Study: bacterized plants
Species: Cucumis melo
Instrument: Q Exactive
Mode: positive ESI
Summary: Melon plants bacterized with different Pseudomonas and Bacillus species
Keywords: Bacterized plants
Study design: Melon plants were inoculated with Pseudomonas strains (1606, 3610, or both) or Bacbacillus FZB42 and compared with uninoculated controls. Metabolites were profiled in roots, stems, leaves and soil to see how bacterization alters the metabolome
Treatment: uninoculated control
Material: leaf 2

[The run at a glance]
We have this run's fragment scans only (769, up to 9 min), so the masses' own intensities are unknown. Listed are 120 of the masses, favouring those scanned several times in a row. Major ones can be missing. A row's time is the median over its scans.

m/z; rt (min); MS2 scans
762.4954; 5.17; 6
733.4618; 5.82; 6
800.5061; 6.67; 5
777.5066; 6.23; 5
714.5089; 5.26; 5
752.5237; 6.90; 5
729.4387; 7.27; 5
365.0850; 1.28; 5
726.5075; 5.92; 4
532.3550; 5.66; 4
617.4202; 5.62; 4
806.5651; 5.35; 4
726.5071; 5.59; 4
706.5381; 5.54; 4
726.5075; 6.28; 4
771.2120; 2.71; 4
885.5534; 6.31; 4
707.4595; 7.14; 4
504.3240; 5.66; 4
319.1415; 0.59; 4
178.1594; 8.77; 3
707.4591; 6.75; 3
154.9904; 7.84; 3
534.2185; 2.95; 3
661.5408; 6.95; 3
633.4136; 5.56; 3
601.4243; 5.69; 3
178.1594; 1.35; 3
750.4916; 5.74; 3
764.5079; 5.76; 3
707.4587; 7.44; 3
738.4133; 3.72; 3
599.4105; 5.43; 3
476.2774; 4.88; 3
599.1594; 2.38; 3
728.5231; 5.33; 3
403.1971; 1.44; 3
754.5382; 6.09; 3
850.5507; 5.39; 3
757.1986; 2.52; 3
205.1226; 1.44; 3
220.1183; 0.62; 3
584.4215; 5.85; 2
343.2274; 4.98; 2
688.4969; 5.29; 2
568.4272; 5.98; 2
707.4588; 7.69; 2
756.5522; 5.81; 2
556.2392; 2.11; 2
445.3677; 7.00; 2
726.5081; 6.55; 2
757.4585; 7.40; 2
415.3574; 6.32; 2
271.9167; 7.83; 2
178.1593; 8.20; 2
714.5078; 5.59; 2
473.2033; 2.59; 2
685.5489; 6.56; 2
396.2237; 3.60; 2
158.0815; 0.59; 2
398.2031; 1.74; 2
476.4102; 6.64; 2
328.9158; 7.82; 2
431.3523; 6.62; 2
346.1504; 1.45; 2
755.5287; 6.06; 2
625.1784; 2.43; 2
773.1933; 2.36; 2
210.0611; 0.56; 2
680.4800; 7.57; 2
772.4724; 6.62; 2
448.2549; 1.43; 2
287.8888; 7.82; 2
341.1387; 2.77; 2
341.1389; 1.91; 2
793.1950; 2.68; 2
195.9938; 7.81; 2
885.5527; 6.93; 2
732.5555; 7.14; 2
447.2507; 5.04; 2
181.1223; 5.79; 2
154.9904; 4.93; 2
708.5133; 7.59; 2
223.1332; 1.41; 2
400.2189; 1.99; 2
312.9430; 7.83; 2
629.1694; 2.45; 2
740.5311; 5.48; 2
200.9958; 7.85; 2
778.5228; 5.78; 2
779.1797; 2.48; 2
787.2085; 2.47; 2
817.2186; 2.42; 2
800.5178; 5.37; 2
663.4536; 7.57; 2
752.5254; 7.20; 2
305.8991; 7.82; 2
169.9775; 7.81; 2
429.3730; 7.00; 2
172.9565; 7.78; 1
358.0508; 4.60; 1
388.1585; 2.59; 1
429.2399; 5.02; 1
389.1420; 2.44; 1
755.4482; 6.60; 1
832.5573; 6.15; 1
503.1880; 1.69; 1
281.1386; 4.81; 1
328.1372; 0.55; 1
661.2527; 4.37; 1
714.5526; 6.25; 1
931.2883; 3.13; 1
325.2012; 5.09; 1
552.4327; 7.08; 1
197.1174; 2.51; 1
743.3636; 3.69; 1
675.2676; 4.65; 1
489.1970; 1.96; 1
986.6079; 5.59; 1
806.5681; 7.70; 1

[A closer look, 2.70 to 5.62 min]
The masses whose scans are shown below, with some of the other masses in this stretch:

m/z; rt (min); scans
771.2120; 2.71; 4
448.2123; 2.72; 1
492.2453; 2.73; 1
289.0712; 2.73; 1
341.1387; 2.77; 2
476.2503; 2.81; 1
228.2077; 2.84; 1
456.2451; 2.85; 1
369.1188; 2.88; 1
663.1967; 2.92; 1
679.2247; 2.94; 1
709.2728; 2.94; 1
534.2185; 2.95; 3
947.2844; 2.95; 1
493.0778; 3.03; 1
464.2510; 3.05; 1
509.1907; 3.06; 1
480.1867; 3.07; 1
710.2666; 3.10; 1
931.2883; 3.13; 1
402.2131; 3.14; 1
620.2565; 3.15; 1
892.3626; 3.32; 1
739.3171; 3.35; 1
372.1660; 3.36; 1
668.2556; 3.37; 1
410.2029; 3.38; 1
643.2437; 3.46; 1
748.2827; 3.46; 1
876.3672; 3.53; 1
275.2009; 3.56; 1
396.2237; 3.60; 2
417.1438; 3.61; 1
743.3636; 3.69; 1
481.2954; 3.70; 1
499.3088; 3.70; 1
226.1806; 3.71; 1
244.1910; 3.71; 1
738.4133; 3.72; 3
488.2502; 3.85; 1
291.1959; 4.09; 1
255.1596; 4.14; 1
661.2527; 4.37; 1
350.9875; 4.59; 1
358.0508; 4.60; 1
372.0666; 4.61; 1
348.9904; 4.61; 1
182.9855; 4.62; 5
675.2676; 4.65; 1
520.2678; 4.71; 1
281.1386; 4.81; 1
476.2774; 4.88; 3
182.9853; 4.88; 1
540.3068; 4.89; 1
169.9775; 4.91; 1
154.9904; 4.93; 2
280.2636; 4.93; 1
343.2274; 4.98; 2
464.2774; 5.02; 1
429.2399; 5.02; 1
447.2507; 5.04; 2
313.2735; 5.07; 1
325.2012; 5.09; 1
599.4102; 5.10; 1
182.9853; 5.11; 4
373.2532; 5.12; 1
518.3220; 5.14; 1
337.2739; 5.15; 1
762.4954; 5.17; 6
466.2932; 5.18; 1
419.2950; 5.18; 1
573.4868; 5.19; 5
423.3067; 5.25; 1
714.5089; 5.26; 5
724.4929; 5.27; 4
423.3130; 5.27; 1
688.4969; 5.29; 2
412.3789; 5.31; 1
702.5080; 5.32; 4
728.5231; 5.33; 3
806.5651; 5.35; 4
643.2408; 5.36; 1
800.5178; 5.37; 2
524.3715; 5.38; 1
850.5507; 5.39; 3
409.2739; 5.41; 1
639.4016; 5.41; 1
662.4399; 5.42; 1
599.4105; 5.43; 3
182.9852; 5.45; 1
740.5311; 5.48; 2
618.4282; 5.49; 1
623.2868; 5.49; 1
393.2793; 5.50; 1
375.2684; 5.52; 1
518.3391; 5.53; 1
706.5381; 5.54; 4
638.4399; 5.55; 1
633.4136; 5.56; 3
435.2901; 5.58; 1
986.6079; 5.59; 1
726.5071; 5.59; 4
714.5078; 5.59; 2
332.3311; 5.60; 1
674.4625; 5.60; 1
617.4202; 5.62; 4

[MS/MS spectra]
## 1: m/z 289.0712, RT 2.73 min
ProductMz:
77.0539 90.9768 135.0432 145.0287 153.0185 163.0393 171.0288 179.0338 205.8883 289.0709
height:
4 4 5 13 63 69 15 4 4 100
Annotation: [M+H]+ of C15H12O6; probably Eriodictyol, O=C1CC(c2ccc(O)c(O)c2)Oc2cc(O)cc(O)c21 or a near isomer. (p = 0.88).
Structure candidates for C15H12O6 [M+H]+, most likely first:
  Eriodictyol, O=C1CC(c2ccc(O)c(O)c2)Oc2cc(O)cc(O)c21: 0.46
  2',3,4,4',6'-pentahydroxychalcone, O=C(C=Cc1ccc(O)c(O)c1)c1c(O)cc(O)cc1O: 0.22
  not listed: 0.32
Annotated peaks:
  135.0432: C8H7O2+
  145.0287: C9H5O2+
  153.0185: C7H5O4+
  163.0393: C9H7O3+
  171.0288: C7H7O5+
  179.0338: C9H7O4+
  289.0709: C15H13O6+ precursor

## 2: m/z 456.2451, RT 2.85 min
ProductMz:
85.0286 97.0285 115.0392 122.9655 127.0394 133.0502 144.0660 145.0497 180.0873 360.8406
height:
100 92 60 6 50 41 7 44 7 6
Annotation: C19H38NO11+; most likely C19H34O11 as [M+NH4]+. No structure assigned. (p = 0.97).
Annotated peaks:
  85.0286: C4H5O2+
  97.0285: C5H5O2+
  115.0392: C5H7O3+
  127.0394: C6H7O3+
  133.0502: C5H9O4+
  145.0497: C6H9O4+
  180.0873: C6H14NO5+

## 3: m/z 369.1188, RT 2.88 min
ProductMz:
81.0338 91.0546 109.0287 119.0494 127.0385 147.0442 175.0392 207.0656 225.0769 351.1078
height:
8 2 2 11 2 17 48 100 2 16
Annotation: The ion is C17H21O9+. (p = 1.00).
Annotated peaks:
  81.0338: C5H5O+
  119.0494: C8H7O+
  147.0442: C9H7O2+
  175.0392: C10H7O3+
  207.0656: C11H11O4+
  351.1078: C17H19O8+ loss of H2O

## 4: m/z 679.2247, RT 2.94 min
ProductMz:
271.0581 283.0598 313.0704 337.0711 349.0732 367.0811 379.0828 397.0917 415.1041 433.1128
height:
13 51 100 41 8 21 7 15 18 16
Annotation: C32H39O16+; most likely C32H38O16 as [M+H]+. No structure assigned. (p = 0.98).
Annotated peaks:
  283.0598: C16H11O5+
  313.0704: C17H13O6+
  337.0711: C19H13O6+
  367.0811: C20H15O7+
  379.0828: C21H15O7+
  397.0917: C21H17O8+
  415.1041: C21H19O9+
  433.1128: C21H21O10+

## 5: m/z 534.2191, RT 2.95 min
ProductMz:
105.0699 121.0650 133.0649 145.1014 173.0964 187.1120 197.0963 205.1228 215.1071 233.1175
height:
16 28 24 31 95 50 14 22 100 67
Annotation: C23H36NO13+; most likely C23H32O13 as [M+NH4]+. No structure assigned. (p = 1.00).
Annotated peaks:
  105.0699: C8H9+
  121.0650: C8H9O+
  133.0649: C9H9O+
  145.1014: C11H13+
  173.0964: C12H13O+
  187.1120: C13H15O+
  197.0963: C14H13O+
  205.1228: C13H17O2+
  215.1071: C14H15O2+
  233.1175: C14H17O3+

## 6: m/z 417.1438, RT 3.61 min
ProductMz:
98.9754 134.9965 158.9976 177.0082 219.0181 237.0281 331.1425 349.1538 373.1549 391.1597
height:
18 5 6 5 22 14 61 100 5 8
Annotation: Reads as metal adduct ion. (p = 0.74)

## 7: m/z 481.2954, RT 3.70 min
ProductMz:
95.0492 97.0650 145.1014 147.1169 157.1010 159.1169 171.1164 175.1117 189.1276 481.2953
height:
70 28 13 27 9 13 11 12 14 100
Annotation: [M+H-2H2O]+ of C30H44O7; probably Cucurbitacin D, CC(C)(O)C=CC(=O)C(C)(O)C1C(O)CC2(C)C3CC=C4C(CC(O)C(=O)C4(C)C)C3(C)C(=O)CC12C or a near isomer. (p = 0.72).
Structure candidates, most likely first:
  Cucurbitacin D, CC(C)(O)C=CC(=O)C(C)(O)C1C(O)CC2(C)C3CC=C4C(CC(O)C(=O)C4(C)C)C3(C)C(=O)CC12C as [M+H-2H2O]+: 0.24
  C=C(C)C=CC(=O)C(C)(O)C1C(O)CC2(C)C3CC=C4C(CC(O)C(=O)C4(C)C)C3(C)C(=O)CC12C as [M+H-H2O]+: 0.13
  not listed: 0.63
Annotated peaks:
  95.0492: C6H7O+
  97.0650: C6H9O+
  145.1014: C11H13+
  147.1169: C11H15+
  157.1010: C12H13+
  159.1169: C12H15+
  171.1164: C13H15+
  175.1117: C12H15O+
  189.1276: C13H17O+
  481.2953: C30H41O5+ precursor

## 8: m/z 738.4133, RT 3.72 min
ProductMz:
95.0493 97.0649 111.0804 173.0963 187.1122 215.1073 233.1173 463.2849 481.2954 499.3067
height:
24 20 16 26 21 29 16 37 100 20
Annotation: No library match. No formula scored well. By mass alone: 111.0804 C7H11O+, 97.0649 C6H9O+, 95.0493 C6H7O+.

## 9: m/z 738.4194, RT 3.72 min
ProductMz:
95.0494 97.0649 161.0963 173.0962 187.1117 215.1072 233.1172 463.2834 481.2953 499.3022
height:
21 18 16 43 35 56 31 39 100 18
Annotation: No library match. Ranked ion formulas (unconfirmed): C35H65NO13P+ 0.24. By mass alone: 97.0649 C6H9O+, 95.0494 C6H7O+.

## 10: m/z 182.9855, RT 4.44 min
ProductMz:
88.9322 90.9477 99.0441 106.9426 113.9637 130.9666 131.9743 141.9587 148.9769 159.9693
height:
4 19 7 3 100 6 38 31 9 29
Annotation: Reads as inorganic or metal-containing ion. (p = 0.80)

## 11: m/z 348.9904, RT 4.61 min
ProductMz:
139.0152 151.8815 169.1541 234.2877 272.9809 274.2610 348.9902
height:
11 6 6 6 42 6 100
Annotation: The ion is C9H18Cl3NaO4P+. This scan alone may not settle the call.

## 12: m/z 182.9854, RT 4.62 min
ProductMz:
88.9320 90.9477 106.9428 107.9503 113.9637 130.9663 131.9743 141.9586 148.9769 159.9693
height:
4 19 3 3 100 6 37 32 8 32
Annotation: Reads as inorganic or metal-containing ion. (p = 0.80)

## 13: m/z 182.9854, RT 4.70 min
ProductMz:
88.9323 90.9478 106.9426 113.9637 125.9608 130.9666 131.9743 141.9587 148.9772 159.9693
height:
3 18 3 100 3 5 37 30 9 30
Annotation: Reads as inorganic or metal-containing ion. (p = 0.80)

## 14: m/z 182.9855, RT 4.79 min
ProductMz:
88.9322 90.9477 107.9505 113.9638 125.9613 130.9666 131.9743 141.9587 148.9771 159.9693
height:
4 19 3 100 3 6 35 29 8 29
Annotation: Reads as inorganic or metal-containing ion. (p = 0.80)

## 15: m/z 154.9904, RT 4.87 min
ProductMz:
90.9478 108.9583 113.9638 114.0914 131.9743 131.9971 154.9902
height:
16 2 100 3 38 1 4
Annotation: Reads as inorganic or metal-containing ion. (p = 0.80)

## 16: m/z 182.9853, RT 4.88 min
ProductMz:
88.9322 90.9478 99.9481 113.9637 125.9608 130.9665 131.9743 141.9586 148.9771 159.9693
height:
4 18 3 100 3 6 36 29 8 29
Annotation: Reads as inorganic or metal-containing ion. (p = 0.80)

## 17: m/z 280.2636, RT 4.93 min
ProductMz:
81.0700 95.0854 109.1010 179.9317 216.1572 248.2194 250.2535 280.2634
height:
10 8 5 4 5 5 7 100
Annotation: C18H34NO+; most likely C18H33NO as [M+H]+. No structure assigned. (p = 0.81).
Annotated peaks:
  81.0700: C6H9+
  95.0854: C7H11+
  109.1010: C8H13+
  250.2535: C17H32N+ loss of CH2O
  280.2634: C18H34NO+ precursor

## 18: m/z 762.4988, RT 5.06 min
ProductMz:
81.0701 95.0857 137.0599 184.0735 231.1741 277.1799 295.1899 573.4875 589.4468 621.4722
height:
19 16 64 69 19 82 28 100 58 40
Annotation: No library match. No formula scored well. By mass alone: 95.0857 C7H11+, 81.0701 C6H9+.

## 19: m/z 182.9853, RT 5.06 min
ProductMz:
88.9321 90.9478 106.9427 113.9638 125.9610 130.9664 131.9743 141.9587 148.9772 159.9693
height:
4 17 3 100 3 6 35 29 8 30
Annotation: Reads as inorganic or metal-containing ion. (p = 0.80)

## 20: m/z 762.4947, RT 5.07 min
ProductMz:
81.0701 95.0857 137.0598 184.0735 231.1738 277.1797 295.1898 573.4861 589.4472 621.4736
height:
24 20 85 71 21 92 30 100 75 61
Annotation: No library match. No formula scored well. Losses from the precursor: C2H8NO4P to 621.4736. By mass alone: 95.0857 C7H11+, 81.0701 C6H9+.

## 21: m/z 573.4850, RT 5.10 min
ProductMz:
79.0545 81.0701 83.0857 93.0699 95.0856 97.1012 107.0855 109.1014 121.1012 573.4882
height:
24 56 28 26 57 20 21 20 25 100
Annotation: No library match. No formula scored well. By mass alone: 121.1012 C9H13+, 109.1014 C8H13+, 107.0855 C8H11+, 97.1012 C7H13+, 95.0856 C7H11+, 93.0699 C7H9+, 83.0857 C6H11+, 81.0701 C6H9+, 79.0545 C6H7+.

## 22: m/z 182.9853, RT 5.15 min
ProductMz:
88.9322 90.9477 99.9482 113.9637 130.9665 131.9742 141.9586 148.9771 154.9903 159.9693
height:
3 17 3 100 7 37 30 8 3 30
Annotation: Reads as inorganic or metal-containing ion. (p = 0.80)

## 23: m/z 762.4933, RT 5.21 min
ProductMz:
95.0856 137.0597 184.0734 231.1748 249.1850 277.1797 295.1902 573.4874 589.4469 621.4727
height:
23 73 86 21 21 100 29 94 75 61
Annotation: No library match. No formula scored well. Losses from the precursor: C2H8NO4P to 621.4727. By mass alone: 95.0856 C7H11+.

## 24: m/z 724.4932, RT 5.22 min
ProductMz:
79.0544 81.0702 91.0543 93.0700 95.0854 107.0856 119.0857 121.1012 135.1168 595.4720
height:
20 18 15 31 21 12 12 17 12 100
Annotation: Best ion formula, uncertain: C38H72NNaO8P+. Another ion of the same compound would help confirm this. (p = 0.89).
Annotated peaks:
  79.0544: C6H7+
  81.0702: C6H9+
  91.0543: C7H7+
  93.0700: C7H9+
  95.0854: C7H11+
  107.0856: C8H11+
  119.0857: C9H11+
  121.1012: C9H13+
  135.1168: C10H15+

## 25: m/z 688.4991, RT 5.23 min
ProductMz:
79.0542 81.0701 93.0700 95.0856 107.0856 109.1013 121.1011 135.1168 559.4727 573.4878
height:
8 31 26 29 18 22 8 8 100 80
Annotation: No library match. No formula scored well. By mass alone: 135.1168 C10H15+, 121.1011 C9H13+, 109.1013 C8H13+, 107.0856 C8H11+, 95.0856 C7H11+, 93.0700 C7H9+, 81.0701 C6H9+, 79.0542 C6H7+.

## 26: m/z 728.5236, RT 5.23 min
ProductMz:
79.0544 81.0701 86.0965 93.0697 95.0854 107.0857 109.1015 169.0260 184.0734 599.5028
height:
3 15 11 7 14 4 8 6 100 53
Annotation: Best ion formula, uncertain: C40H75NO8P+. (p = 0.58).
Annotated peaks:
  81.0701: C6H9+
  86.0965: C5H12N+
  93.0697: C7H9+
  95.0854: C7H11+
  109.1015: C8H13+
  169.0260: C4H10O5P+
  184.0734: C5H15NO4P+
  599.5028: C39H67O4+

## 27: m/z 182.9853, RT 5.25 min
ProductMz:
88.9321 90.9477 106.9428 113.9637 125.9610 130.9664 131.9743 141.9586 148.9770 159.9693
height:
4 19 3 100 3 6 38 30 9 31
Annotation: Reads as inorganic or metal-containing ion. (p = 0.80)

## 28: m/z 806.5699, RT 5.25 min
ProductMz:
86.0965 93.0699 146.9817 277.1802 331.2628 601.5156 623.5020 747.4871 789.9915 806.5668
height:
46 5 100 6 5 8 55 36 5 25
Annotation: Best ion formula, uncertain: C44H82NNaO8P+. (p = 0.63).
Annotated peaks:
  86.0965: C5H12N+
  93.0699: C7H9+
  146.9817: C2H5NaO4P+
  277.1802: C17H25O3+
  331.2628: C22H35O2+
  601.5156: C37H70NaO4+
  806.5668: C44H82NNaO8P+ precursor

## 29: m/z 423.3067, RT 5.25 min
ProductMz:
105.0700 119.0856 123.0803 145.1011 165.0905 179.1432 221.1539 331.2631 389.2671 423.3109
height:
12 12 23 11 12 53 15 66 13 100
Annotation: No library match. No formula scored well. By mass alone: 145.1011 C11H13+, 123.0803 C8H11O+, 119.0856 C9H11+, 105.0700 C8H9+.

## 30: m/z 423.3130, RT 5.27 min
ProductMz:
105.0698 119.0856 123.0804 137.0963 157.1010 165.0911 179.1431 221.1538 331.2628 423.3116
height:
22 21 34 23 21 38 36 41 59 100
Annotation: Best ion formula, uncertain: C25H43O5+. This scan alone may not settle the call. (p = 0.73).
Structure candidates for C25H42O5 [M+H]+, most likely first:
  CCCCCc1oc(C=CCCCCCCCCC(=O)OCC(O)CO)c(C)c1C (in silico): 0.10
  not listed: 0.90
Annotated peaks:
  105.0698: C8H9+
  119.0856: C9H11+
  123.0804: C8H11O+
  137.0963: C9H13O+
  157.1010: C12H13+
  165.0911: C10H13O2+
  179.1431: C12H19O+
  221.1538: C14H21O2+
  331.2628: C22H35O2+ loss of C3H8O3
  423.3116: C25H43O5+ precursor

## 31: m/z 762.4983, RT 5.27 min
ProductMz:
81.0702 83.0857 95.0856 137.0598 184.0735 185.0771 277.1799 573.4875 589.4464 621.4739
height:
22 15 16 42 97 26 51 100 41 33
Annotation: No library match. No formula scored well. By mass alone: 95.0856 C7H11+, 83.0857 C6H11+, 81.0702 C6H9+.

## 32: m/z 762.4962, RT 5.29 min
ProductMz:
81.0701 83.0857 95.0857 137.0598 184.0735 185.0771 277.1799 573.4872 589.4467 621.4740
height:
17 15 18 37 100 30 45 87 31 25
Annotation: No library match. No formula scored well. By mass alone: 95.0857 C7H11+, 83.0857 C6H11+, 81.0701 C6H9+.

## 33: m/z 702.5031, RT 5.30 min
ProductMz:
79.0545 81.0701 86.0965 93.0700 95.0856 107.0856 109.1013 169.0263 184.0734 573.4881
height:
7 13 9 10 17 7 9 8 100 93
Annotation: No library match. No formula scored well. By mass alone: 109.1013 C8H13+, 107.0856 C8H11+, 95.0856 C7H11+, 93.0700 C7H9+, 86.0965 C5H12N+, 81.0701 C6H9+, 79.0545 C6H7+.

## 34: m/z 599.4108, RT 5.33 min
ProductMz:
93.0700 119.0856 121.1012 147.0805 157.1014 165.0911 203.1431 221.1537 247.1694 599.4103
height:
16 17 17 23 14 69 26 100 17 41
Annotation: Best ion formula, uncertain: C40H55O4+. (p = 0.81).
Annotated peaks:
  93.0700: C7H9+
  119.0856: C9H11+
  121.1012: C9H13+
  147.0805: C10H11O+
  157.1014: C12H13+
  165.0911: C10H13O2+
  203.1431: C14H19O+
  221.1537: C14H21O2+
  247.1694: C16H23O2+
  599.4103: C40H55O4+ precursor

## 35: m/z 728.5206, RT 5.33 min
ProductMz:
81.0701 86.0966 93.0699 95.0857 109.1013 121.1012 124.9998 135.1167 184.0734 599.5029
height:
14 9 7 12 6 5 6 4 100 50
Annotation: Best ion formula, uncertain: C38H76NNaO8P+. Another ion of the same compound would help confirm this. (p = 0.75).
Annotated peaks:
  81.0701: C6H9+
  86.0966: C5H12N+
  93.0699: C7H9+
  95.0857: C7H11+
  109.1013: C8H13+
  121.1012: C9H13+

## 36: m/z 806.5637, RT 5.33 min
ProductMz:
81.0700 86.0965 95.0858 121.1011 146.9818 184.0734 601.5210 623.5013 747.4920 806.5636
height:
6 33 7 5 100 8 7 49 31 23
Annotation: C44H82NNaO8P+; most likely C44H82NO8P as [M+Na]+. No structure assigned. (p = 0.81).
Annotated peaks:
  81.0700: C6H9+
  86.0965: C5H12N+
  95.0858: C7H11+
  121.1011: C9H13+
  146.9818: C2H5NaO4P+
  601.5210: C39H69O4+
  747.4920: C41H73NaO8P+ loss of C3H9N
  806.5636: C44H82NNaO8P+ precursor

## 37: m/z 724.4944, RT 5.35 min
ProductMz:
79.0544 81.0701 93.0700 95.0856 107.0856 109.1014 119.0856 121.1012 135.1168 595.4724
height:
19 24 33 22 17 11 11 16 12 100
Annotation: [M+NH4]+ of C40H67O8P; probably CCC=CCC=CCC=CCCCCCCCC(=O)OCC(COP(=O)(O)OC)OC(=O)CCCCCCCC=CCC=CCC=CCC or a near isomer. (p = 0.81).
Annotated peaks:
  79.0544: C6H7+
  81.0701: C6H9+
  93.0700: C7H9+
  95.0856: C7H11+
  107.0856: C8H11+
  109.1014: C8H13+
  119.0856: C9H11+
  121.1012: C9H13+
  135.1168: C10H15+

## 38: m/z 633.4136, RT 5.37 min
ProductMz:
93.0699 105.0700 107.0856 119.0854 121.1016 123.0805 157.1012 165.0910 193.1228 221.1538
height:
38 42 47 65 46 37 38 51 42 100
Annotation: Best ion formula, uncertain: C40H57O6+. This scan alone may not settle the call. (p = 0.76).
Annotated peaks:
  93.0699: C7H9+
  105.0700: C8H9+
  107.0856: C8H11+
  119.0854: C9H11+
  121.1016: C9H13+
  123.0805: C8H11O+
  157.1012: C12H13+
  165.0910: C10H13O2+
  193.1228: C12H17O2+
  221.1538: C14H21O2+

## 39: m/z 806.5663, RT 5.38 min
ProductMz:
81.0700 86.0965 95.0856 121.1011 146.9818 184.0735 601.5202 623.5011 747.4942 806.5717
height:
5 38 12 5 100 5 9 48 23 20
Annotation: C44H82NNaO8P+; most likely C44H82NO8P as [M+Na]+. No structure assigned. (p = 0.81).
Annotated peaks:
  81.0700: C6H9+
  86.0965: C5H12N+
  95.0856: C7H11+
  121.1011: C9H13+
  146.9818: C2H5NaO4P+
  601.5202: C39H69O4+
  747.4942: C41H73NaO8P+ loss of C3H9N
  806.5717: C44H82NNaO8P+ precursor

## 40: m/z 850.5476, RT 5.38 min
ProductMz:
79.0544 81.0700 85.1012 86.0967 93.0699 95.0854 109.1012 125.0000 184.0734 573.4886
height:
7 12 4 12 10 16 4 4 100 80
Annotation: The ion is C43H81NO13P+. This scan alone may not settle the call. (p = 0.91).
Annotated peaks:
  79.0544: C6H7+
  81.0700: C6H9+
  85.1012: C6H13+
  93.0699: C7H9+
  95.0854: C7H11+
  109.1012: C8H13+
  184.0734: C5H15NO4P+
  573.4886: C37H65O4+

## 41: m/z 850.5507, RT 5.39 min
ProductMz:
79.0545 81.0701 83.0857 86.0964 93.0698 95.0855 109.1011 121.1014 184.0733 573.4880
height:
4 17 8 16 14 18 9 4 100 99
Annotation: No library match. No formula scored well. By mass alone: 109.1011 C8H13+, 95.0855 C7H11+, 93.0698 C7H9+, 86.0964 C5H12N+, 83.0857 C6H11+, 81.0701 C6H9+.

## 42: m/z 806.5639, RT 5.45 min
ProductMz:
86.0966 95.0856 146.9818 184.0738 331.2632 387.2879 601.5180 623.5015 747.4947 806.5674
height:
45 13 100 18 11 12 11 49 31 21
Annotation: C44H82NNaO8P+; most likely C44H82NO8P as [M+Na]+. No structure assigned. This scan alone may not settle the call. (p = 0.72).
Annotated peaks:
  86.0966: C5H12N+
  95.0856: C7H11+
  146.9818: C2H5NaO4P+
  331.2632: C22H35O2+
  387.2879: C23H40NaO3+
  747.4947: C41H73NaO8P+ loss of C3H9N
  806.5674: C44H82NNaO8P+ precursor

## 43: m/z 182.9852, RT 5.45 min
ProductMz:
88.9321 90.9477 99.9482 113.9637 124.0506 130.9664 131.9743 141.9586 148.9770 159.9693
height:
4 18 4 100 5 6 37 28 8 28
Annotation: Reads as inorganic or metal-containing ion. (p = 0.80)

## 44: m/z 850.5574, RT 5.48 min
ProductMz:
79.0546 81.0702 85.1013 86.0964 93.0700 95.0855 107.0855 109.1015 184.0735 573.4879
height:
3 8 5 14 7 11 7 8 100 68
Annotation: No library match. No formula scored well. By mass alone: 109.1015 C8H13+, 107.0855 C8H11+, 95.0855 C7H11+, 93.0700 C7H9+, 86.0964 C5H12N+, 81.0702 C6H9+.

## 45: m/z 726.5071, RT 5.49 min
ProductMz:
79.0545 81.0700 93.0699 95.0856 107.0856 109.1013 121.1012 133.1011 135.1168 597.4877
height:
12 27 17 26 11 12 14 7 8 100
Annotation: Tentatively CCC=CCC=CCC=CCCCCCCCC(=O)OC(COC(=O)CCCCCCCC=CCC=CCCCCC)COP(=O)(O)OC or a related isomer (C40H69O8P, [M+NH4]+). (p = 0.66).
Annotated peaks:
  79.0545: C6H7+
  81.0700: C6H9+
  93.0699: C7H9+
  95.0856: C7H11+
  107.0856: C8H11+
  109.1013: C8H13+
  121.1012: C9H13+
  133.1011: C10H13+
  135.1168: C10H15+

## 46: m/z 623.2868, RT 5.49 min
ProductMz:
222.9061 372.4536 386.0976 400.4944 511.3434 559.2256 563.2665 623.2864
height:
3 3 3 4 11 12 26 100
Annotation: C36H39N4O6+; most likely C36H38N4O6 as [M+H]+. No structure assigned. (p = 0.79).
Structure candidates for C36H38N4O6 [M+H]+, most likely first:
  C=Cc1c(C)c2cc3nc(cc4nc(cc5[nH]c(cc1[nH]2)c(C)c5CCC(=O)O)C(CCC(=O)O)=C4C)C(C)=C3C(C)OC(C)=O: 0.07
  C=Cc1c(C)c2cc3nc(c(CC(=O)OC)c4nc(cc5[nH]c(cc1[nH]2)c(C)c5CC)C(C)=C4C(=O)OC)C(CCC(=O)O)=C3C: 0.05
  C=Cc1c(C)c2cc3nc(cc4nc(cc5[nH]c(cc1[nH]2)c(C)c5C(C)OC(C)=O)C(C)=C4CCC(=O)O)C(CCC(=O)O)=C3C: 0.04
  not listed: 0.84
Annotated peaks:
  559.2256: C35H31N2O5+
  563.2665: C34H35N4O4+ loss of C2H4O2
  623.2864: C36H39N4O6+ precursor

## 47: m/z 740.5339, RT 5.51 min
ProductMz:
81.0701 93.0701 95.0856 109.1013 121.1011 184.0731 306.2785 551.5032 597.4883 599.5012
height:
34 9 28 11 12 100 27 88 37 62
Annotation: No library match. No formula scored well. By mass alone: 121.1011 C9H13+, 109.1013 C8H13+, 95.0856 C7H11+, 93.0701 C7H9+, 81.0701 C6H9+.

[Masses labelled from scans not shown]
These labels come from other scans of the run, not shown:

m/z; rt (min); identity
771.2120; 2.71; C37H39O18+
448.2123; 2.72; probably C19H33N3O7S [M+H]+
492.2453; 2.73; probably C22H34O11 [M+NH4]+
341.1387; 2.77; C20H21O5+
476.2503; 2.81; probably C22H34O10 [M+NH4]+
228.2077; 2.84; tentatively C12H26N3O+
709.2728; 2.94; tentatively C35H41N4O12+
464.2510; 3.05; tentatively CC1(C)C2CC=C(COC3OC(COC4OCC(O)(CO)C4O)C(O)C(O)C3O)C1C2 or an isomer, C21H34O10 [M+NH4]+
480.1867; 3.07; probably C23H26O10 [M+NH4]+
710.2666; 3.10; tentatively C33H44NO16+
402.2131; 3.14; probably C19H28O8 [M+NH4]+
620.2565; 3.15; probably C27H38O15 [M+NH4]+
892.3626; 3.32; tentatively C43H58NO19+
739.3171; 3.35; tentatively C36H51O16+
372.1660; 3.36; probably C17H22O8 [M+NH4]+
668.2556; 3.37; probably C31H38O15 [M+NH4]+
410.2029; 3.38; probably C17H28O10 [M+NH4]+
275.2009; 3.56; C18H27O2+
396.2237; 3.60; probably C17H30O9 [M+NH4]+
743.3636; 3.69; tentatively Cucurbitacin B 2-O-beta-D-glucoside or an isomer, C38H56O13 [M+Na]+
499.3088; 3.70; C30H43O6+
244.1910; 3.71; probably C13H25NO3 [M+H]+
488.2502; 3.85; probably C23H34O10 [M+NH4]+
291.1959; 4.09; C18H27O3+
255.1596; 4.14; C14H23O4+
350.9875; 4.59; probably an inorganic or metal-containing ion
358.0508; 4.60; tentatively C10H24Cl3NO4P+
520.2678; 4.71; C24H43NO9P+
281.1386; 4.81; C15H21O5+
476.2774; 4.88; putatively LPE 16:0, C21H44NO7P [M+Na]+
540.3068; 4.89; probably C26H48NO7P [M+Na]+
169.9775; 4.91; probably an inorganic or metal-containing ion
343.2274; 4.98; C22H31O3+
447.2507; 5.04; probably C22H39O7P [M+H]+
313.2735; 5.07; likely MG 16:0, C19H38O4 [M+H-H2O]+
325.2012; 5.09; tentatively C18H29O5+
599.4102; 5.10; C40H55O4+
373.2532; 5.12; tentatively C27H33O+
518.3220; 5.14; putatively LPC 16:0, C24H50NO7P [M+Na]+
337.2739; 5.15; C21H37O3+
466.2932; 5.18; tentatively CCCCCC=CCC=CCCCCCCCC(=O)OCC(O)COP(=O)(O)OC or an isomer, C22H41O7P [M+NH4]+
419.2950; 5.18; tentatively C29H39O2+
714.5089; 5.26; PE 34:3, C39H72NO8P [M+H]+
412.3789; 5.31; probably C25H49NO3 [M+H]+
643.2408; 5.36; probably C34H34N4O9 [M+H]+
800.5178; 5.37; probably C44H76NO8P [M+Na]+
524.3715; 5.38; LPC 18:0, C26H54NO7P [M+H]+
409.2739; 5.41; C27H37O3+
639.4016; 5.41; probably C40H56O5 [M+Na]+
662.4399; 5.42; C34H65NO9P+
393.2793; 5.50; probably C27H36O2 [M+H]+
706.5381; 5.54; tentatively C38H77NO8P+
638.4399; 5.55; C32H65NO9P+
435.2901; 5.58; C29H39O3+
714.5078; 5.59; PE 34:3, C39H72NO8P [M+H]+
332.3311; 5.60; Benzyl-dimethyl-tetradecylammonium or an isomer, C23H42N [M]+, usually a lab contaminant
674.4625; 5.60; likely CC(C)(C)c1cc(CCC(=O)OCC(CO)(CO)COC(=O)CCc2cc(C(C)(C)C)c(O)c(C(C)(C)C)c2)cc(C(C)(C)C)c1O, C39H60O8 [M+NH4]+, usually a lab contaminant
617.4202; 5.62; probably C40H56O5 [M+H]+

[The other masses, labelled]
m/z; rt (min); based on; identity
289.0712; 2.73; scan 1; likely Eriodictyol or an isomer, C15H12O6 [M+H]+
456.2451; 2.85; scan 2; probably C19H34O11 [M+NH4]+
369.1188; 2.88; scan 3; C17H21O9+
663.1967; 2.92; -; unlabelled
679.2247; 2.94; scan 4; probably C32H38O16 [M+H]+
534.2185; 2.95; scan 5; probably C23H32O13 [M+NH4]+
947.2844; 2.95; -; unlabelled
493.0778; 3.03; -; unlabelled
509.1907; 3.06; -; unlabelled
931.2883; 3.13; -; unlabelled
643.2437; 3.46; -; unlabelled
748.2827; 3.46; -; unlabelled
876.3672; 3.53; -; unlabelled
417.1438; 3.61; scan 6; probably a metal adduct ion
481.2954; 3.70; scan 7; likely Cucurbitacin D or an isomer, C30H44O7 [M+H-2H2O]+
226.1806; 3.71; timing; probably [M+H-H2O]+ of the molecule that gives 244.1910 (C13H25NO3)
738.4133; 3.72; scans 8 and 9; unlabelled
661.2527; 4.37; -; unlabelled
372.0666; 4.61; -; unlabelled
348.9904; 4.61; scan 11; probably C9H18Cl3NaO4P+
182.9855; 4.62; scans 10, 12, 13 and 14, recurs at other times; probably an inorganic or metal-containing ion (perhaps background, or a peak's tail)
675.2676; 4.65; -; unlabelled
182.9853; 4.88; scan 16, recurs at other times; probably an inorganic or metal-containing ion (perhaps background, or a peak's tail)
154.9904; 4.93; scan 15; probably an inorganic or metal-containing ion
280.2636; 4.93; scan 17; probably C18H33NO [M+H]+
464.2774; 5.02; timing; probably [M+NH4]+ of the molecule that gives 447.2507 (C22H39O7P)
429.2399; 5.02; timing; probably [M+H-H2O]+ of the molecule that gives 447.2507 (C22H39O7P)
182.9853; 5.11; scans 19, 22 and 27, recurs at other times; probably an inorganic or metal-containing ion (perhaps background, or a peak's tail)
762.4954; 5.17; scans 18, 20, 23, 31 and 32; unlabelled
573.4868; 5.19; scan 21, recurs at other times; unlabelled (perhaps background, or a peak's tail)
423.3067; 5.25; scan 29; unlabelled
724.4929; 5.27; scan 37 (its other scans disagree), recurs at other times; likely CCC=CCC=CCC=CCCCCCCCC(=O)OCC(COP(=O)(O)OC)OC(=O)CCCCCCCC=CCC=CCC=CCC or an isomer, C40H67O8P [M+NH4]+ (perhaps background, or a peak's tail)
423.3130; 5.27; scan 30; tentatively C25H43O5+
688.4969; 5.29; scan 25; unlabelled
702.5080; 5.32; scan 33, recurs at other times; unlabelled (perhaps background, or a peak's tail)
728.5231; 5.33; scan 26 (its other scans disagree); tentatively C40H75NO8P+
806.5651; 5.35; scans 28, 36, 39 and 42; probably C44H82NO8P [M+Na]+
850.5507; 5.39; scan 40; probably C43H81NO13P+
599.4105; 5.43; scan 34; tentatively C40H55O4+
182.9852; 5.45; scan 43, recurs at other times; probably an inorganic or metal-containing ion (perhaps background, or a peak's tail)
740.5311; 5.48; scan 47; unlabelled
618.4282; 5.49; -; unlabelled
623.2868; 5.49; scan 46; probably C36H38N4O6 [M+H]+
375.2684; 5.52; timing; probably [M+H-H2O]+ of the molecule that gives 393.2793 (C27H36O2)
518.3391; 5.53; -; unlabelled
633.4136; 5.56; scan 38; tentatively C40H57O6+
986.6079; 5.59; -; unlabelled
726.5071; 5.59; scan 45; tentatively CCC=CCC=CCC=CCCCCCCCC(=O)OC(COC(=O)CCCCCCCC=CCC=CCCCCC)COP(=O)(O)OC or an isomer, C40H69O8P [M+NH4]+

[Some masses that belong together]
- At 3.71 min, 2 masses probably come from one molecule, C13H25NO3: 244.1910 [M+H]+ and 226.1806 [M+H-H2O]+.
- At 5.04 min, 3 masses probably come from one molecule, C22H39O7P: 447.2507 [M+H]+, 464.2774 [M+NH4]+ and 429.2399 [M+H-H2O]+.
- At 5.50 min, 2 masses probably come from one molecule, C27H36O2: 393.2793 [M+H]+ and 375.2684 [M+H-H2O]+.